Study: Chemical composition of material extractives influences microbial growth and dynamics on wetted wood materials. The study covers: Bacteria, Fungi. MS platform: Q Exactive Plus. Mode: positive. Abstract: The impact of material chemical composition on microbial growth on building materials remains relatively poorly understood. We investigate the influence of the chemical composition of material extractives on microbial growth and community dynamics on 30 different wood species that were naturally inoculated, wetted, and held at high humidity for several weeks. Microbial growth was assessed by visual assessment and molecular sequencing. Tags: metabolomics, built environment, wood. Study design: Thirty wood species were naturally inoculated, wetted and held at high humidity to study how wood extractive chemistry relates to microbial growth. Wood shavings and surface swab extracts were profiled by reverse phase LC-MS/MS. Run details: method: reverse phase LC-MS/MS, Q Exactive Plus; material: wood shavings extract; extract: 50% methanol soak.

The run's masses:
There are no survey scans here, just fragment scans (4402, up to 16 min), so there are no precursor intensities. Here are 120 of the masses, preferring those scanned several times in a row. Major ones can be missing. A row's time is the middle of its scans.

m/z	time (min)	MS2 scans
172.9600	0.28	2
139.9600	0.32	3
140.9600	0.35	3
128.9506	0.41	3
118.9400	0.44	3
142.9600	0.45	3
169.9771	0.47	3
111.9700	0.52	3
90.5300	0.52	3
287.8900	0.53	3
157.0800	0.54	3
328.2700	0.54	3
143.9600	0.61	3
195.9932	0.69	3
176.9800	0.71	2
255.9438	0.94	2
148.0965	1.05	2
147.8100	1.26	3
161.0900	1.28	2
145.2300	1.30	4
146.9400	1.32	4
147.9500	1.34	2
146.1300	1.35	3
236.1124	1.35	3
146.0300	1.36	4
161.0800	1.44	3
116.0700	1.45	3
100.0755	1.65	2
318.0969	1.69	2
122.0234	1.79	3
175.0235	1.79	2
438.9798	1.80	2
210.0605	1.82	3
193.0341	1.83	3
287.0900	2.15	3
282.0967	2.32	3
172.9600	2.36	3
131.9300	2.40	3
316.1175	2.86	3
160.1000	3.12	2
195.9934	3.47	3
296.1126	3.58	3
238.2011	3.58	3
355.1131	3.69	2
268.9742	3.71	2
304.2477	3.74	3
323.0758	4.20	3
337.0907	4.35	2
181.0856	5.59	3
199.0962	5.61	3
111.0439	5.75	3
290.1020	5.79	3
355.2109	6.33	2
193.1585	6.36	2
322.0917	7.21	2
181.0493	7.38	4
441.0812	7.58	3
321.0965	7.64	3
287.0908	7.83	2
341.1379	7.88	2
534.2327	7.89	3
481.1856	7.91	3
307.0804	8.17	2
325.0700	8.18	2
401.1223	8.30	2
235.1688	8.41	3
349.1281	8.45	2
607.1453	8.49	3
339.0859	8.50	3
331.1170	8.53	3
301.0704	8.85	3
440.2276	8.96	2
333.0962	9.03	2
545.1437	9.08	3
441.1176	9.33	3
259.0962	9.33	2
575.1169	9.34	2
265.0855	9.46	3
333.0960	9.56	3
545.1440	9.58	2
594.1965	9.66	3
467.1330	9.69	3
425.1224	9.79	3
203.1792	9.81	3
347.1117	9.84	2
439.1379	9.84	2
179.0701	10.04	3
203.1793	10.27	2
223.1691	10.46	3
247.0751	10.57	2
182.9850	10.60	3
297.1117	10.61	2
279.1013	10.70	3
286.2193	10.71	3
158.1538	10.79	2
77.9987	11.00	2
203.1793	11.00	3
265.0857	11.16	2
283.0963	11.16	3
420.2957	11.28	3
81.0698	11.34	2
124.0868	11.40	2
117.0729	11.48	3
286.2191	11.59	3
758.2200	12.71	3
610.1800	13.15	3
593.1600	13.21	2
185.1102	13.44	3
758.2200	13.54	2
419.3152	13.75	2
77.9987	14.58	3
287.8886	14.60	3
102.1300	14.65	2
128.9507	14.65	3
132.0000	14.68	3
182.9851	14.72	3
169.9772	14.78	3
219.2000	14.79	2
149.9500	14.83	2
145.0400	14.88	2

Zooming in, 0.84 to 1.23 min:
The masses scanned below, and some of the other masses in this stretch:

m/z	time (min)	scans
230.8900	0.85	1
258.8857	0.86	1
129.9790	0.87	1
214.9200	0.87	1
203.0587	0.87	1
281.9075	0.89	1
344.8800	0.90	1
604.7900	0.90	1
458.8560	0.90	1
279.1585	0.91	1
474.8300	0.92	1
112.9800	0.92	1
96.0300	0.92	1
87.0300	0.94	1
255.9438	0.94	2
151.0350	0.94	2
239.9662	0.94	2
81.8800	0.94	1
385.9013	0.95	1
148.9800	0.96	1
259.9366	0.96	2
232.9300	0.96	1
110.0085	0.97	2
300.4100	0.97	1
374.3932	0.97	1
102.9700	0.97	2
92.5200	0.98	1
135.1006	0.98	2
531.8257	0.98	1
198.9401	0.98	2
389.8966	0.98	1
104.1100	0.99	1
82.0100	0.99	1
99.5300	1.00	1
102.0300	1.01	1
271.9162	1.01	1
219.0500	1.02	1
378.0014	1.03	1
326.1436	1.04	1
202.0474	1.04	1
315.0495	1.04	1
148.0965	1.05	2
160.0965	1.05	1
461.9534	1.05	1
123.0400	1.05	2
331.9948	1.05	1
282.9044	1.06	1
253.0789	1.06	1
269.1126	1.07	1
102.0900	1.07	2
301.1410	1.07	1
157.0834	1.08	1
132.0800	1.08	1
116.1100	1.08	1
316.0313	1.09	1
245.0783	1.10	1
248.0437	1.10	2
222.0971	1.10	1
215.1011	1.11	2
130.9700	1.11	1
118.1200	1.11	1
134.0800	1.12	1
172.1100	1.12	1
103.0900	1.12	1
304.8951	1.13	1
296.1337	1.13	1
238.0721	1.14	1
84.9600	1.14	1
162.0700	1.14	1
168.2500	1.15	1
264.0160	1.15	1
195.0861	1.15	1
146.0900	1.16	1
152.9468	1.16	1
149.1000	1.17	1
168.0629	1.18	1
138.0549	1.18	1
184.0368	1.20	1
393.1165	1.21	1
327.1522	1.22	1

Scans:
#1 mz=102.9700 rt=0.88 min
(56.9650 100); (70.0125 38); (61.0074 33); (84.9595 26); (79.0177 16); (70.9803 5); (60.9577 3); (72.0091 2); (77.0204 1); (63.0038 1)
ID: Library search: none. No formula scored well. Mass differences fit H2O to 84.9595, CH2O2 to 56.9650.

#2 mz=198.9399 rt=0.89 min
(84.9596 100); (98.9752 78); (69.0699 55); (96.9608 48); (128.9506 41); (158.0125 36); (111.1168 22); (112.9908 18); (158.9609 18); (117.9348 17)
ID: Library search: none. No formula scored well.

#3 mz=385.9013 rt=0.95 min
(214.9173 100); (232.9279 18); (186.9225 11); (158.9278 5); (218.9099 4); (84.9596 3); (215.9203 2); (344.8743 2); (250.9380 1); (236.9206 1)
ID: Reads as inorganic or metal-containing ion. This scan alone may not settle the call.

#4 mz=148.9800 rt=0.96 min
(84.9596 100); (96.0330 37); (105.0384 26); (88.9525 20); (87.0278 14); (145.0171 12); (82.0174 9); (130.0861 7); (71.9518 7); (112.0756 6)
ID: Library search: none. No formula scored well.

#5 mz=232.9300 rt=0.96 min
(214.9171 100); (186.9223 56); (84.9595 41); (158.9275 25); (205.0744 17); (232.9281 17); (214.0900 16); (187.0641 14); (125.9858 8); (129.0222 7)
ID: Reads as inorganic or metal-containing ion.

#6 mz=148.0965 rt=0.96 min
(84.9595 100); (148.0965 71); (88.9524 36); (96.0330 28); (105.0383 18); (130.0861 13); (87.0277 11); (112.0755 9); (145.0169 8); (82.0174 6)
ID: Ion formula C6H14NO3+; adduct and structure open. Much of the strong signal is not assigned to this ion.

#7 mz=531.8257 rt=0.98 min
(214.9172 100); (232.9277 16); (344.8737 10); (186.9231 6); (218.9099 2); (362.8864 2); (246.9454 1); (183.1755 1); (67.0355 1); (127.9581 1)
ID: Reads as inorganic or metal-containing ion.

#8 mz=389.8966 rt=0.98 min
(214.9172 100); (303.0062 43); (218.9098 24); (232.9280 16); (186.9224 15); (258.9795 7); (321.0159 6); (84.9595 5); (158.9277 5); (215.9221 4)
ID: Reads as inorganic or metal-containing ion.

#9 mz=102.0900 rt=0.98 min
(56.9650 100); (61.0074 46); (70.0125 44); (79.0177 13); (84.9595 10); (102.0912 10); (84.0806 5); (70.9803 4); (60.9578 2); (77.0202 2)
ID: Tentative composition C5H12NO+. Much of the strong signal is not assigned to this ion.

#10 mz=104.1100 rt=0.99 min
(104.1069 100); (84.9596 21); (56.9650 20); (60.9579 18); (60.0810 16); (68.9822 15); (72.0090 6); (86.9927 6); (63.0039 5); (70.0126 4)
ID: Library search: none. No formula scored well.

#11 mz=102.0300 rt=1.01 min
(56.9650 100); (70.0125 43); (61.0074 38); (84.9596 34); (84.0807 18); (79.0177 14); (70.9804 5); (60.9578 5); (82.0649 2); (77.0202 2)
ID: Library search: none. No formula scored well.

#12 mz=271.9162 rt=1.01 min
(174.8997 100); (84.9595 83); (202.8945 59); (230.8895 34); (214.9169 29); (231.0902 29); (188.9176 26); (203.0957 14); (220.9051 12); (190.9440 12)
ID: Reads as inorganic or metal-containing ion.

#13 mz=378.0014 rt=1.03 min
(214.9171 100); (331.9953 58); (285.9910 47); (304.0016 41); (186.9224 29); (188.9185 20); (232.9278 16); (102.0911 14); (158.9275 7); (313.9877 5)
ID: Tentative composition C11H15Cl2KN3O5+.
Peak assignments:
331.9953 C10H13Cl2KN3O3+ (CH2O2 lost)
304.0016 C9H13Cl2KN3O2+ (C2H2O3 lost)
285.9910 C9H11Cl2KN3O+ (C2H4O4 lost)
232.9278 C5H4Cl2KN2O2+
214.9171 C5H2Cl2KN2O+
186.9224 C4H2Cl2KN2+
102.0911 C5H12NO+

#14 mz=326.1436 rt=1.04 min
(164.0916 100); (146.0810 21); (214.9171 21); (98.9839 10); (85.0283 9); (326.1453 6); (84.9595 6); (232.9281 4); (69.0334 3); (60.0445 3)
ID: Ion C12H24NO9+, likely [M+H]+ of C12H23NO9; structure open.
Peak assignments:
326.1453 precursor
164.0916 C6H14NO4+
146.0810 C6H12NO3+
85.0283 C4H5O2+

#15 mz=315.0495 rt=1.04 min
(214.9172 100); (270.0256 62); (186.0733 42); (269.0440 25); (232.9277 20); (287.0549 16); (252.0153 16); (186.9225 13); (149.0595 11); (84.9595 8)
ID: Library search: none. No formula scored well. Mass differences fit CO to 287.0549, CH2O2 to 269.0440.

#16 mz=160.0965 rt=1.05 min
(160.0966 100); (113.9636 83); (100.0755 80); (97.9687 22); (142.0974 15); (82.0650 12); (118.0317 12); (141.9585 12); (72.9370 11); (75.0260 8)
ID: Tentative composition C7H14NO3+. Another ion of the same compound would help confirm this.

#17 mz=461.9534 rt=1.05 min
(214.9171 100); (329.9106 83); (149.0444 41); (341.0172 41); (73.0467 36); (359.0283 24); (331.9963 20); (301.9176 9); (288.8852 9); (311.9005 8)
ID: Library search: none. No formula scored well. Mass differences fit C5H8O4 to 329.9106. Low-mass fragments fit 149.0444 C5H9O5+.

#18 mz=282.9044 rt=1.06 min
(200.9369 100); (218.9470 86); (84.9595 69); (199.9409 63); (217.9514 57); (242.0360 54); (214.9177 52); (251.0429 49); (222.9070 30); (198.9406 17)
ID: Reads as inorganic or metal-containing ion.

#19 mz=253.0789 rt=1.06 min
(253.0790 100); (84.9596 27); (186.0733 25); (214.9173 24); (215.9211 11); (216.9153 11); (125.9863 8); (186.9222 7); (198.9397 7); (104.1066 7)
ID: Tentative composition C9H14N2NaO5+. Another ion of the same compound would help confirm this.

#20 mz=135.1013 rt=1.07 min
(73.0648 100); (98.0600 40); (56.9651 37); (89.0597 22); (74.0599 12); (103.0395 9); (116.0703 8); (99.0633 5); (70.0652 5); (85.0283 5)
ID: Ion C6H15O3+, likely [M+H]+ of C6H14O3; structure open.
Peak assignments:
89.0597 C4H9O2+ (C2H6O lost)
73.0648 C4H9O+ (C2H6O2 lost)
Structure candidates for C6H14O3 [M+H]+, most likely first:
0.42 2-(2-Ethoxyethoxy)ethanol, CCOCCOCCO
0.58 not listed

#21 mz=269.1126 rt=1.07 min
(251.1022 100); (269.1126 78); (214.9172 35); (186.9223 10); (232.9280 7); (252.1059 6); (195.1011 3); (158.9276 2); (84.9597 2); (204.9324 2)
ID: Ion C12H17N2O5+, likely [M+H]+ of C12H16N2O5; structure open.
Peak assignments:
269.1126 precursor
251.1022 C12H15N2O4+ (H2O lost)

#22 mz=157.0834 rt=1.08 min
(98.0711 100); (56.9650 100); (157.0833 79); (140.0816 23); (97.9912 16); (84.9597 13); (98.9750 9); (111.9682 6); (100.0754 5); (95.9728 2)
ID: Ion formula C6H14NaO3+; adduct and structure open. Another ion of the same compound would help confirm this.

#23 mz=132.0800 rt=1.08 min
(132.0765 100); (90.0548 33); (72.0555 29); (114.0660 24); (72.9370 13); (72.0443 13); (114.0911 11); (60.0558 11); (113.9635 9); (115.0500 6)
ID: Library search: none. No formula scored well.

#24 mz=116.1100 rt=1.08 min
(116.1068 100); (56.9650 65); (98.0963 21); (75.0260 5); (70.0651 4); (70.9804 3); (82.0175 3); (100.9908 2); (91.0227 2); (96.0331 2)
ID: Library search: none. No formula scored well.

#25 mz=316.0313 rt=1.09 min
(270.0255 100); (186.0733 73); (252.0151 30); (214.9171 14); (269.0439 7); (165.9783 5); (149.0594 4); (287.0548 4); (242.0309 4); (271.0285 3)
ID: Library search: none. No formula scored well. Mass differences fit CH2O2 to 270.0255, CH2O2 + H2O to 252.0151.

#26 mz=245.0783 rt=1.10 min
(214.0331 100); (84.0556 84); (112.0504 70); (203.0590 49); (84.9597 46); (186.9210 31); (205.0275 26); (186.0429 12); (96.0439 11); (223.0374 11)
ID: Ion formula C12H14NaO4+; adduct and structure open. Another ion of the same compound would help confirm this.

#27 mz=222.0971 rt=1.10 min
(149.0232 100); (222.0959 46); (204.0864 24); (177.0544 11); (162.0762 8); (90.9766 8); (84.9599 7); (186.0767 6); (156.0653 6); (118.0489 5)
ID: Ion C8H16NO6+, likely [M+H]+ of C8H15NO6; structure open. Much of the strong signal is not assigned to this ion.

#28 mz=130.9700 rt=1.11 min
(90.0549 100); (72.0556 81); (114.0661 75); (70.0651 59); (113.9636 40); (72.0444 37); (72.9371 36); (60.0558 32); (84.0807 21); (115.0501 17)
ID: Reads as inorganic or metal-containing ion. This scan alone may not settle the call.

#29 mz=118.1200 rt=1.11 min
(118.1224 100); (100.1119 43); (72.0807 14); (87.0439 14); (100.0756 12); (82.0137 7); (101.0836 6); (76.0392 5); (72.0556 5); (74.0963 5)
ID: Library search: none. No formula scored well. Low-mass fragments fit 74.0963 C4H12N+, 72.0807 C4H10N+.

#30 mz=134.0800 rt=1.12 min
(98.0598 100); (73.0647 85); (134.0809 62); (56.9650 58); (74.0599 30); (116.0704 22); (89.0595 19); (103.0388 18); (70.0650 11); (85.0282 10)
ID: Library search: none. No formula scored well. Mass differences fit H2O to 116.0704, 2 H2O to 98.0598, CH3NO to 89.0595, C2H4O2 to 74.0599. Low-mass fragments fit 116.0704 C5H10NO2+, 103.0388 C4H7O3+, 89.0595 C4H9O2+, 74.0599 C3H8NO+, 73.0647 C4H9O+, 70.0650 C4H8N+.

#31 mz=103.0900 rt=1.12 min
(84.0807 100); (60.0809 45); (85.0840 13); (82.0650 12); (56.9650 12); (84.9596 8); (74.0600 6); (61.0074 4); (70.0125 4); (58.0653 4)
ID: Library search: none. No formula scored well.

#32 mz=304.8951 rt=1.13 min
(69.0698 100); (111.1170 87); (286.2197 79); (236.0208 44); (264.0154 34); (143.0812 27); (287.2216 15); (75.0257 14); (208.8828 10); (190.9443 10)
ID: Reads as inorganic or metal-containing ion. This scan alone may not settle the call.

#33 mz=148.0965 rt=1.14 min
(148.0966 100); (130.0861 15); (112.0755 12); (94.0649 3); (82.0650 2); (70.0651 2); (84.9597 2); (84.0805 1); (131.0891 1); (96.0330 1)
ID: Ion formula C6H14NO3+; adduct and structure open.
Peak assignments:
148.0966 precursor
130.0861 C6H12NO2+ (H2O lost)
112.0755 C6H10NO+ (2 H2O lost)
94.0649 C6H8N+ (3 H2O lost)
84.0805 C5H10N+ (CH2O2 + H2O lost)
82.0650 C5H8N+
70.0651 C4H8N+ (C2H6O3 lost)

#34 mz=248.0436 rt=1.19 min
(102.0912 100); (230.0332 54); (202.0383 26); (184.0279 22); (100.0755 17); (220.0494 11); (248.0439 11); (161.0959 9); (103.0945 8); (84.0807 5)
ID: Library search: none. Ranked ion formulas (unconfirmed): C5H16NO6P2+, score 0.11; C5H14NO8S+, score 0.09. Mass differences fit H2O to 230.0332, CO to 220.0494, CH2O2 to 202.0383, CH2O2 + H2O to 184.0279. Low-mass fragments fit 100.0755 C5H10NO+, 84.0807 C5H10N+.

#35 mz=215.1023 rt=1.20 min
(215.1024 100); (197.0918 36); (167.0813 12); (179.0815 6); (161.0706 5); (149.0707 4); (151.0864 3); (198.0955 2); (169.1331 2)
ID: Ion C9H15N2O4+, likely [M+H]+ of C9H14N2O4; structure open.
Peak assignments:
215.1024 precursor
197.0918 C9H13N2O3+ (H2O lost)
179.0815 C9H11N2O2+ (2 H2O lost)
167.0813 C8H11N2O2+ (CH4O2 lost)
161.0706 C9H9N2O+ (3 H2O lost)
151.0864 C8H11N2O+ (CH2O2 + H2O lost)
149.0707 C8H9N2O+
Structure candidates for C9H14N2O4 [M+H]+, most likely first:
0.05 1-(5-methylpyrazin-2-yl)butane-1,2,3,4-tetrol, Cc1cnc(C(O)C(O)C(O)CO)cn1
0.05 1-(6-methylpyrazin-2-yl)butane-1,2,3,4-tetrol, Cc1cncc(C(O)C(O)C(O)CO)n1
0.03 CC(=O)c1ncc(C(O)C(O)CCO)[nH]1
0.87 not listed

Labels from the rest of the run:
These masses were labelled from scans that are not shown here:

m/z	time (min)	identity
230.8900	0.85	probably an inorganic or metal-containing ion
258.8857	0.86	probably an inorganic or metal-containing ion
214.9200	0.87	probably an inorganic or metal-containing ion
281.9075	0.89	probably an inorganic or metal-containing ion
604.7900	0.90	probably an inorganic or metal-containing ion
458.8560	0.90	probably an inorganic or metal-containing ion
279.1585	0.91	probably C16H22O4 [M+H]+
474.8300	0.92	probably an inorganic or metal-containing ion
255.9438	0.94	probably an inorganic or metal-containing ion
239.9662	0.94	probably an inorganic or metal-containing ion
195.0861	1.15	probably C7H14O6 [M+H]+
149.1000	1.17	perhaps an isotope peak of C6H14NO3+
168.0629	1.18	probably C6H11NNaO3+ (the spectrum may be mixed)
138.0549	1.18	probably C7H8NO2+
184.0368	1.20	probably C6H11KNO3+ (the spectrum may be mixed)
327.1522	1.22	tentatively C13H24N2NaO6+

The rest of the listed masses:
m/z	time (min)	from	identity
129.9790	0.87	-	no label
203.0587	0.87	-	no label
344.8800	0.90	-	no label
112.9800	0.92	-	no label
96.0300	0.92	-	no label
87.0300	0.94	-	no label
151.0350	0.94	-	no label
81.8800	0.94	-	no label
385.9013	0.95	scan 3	probably an inorganic or metal-containing ion
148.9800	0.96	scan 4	no label
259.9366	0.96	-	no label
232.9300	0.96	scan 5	probably an inorganic or metal-containing ion
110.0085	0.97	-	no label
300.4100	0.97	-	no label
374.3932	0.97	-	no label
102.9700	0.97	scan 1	no label
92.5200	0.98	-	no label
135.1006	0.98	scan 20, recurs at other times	probably C6H14O3 [M+H]+ (perhaps background, or a peak's tail)
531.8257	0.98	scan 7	probably an inorganic or metal-containing ion
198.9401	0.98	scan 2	no label
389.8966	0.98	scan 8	probably an inorganic or metal-containing ion
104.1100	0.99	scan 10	no label
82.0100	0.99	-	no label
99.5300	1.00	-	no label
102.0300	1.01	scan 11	no label
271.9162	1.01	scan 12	probably an inorganic or metal-containing ion
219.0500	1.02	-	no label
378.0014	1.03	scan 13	tentatively C11H15Cl2KN3O5+
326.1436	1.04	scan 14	probably C12H23NO9 [M+H]+
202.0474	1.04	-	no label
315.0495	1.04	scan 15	no label
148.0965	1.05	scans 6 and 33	probably C6H14NO3+ (the spectrum may be mixed)
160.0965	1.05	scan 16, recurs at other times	tentatively C7H14NO3+ (perhaps background, or a peak's tail)
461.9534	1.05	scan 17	no label
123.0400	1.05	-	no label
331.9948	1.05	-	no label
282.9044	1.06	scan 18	probably an inorganic or metal-containing ion
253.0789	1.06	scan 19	tentatively C9H14N2NaO5+
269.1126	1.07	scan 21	probably C12H16N2O5 [M+H]+
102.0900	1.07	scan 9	tentatively C5H12NO+ (the spectrum may be mixed)
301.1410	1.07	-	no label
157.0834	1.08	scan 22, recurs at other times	probably C6H14NaO3+ (perhaps background, or a peak's tail)
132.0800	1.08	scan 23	no label
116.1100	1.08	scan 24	no label
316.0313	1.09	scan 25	no label
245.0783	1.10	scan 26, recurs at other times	probably C12H14NaO4+ (perhaps background, or a peak's tail)
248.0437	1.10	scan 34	no label
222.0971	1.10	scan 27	probably C8H15NO6 [M+H]+ (the spectrum may be mixed)
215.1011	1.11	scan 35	probably C9H14N2O4 [M+H]+
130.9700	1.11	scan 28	probably an inorganic or metal-containing ion
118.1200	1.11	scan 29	no label
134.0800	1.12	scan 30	no label
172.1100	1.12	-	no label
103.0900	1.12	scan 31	no label
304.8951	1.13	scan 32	probably an inorganic or metal-containing ion
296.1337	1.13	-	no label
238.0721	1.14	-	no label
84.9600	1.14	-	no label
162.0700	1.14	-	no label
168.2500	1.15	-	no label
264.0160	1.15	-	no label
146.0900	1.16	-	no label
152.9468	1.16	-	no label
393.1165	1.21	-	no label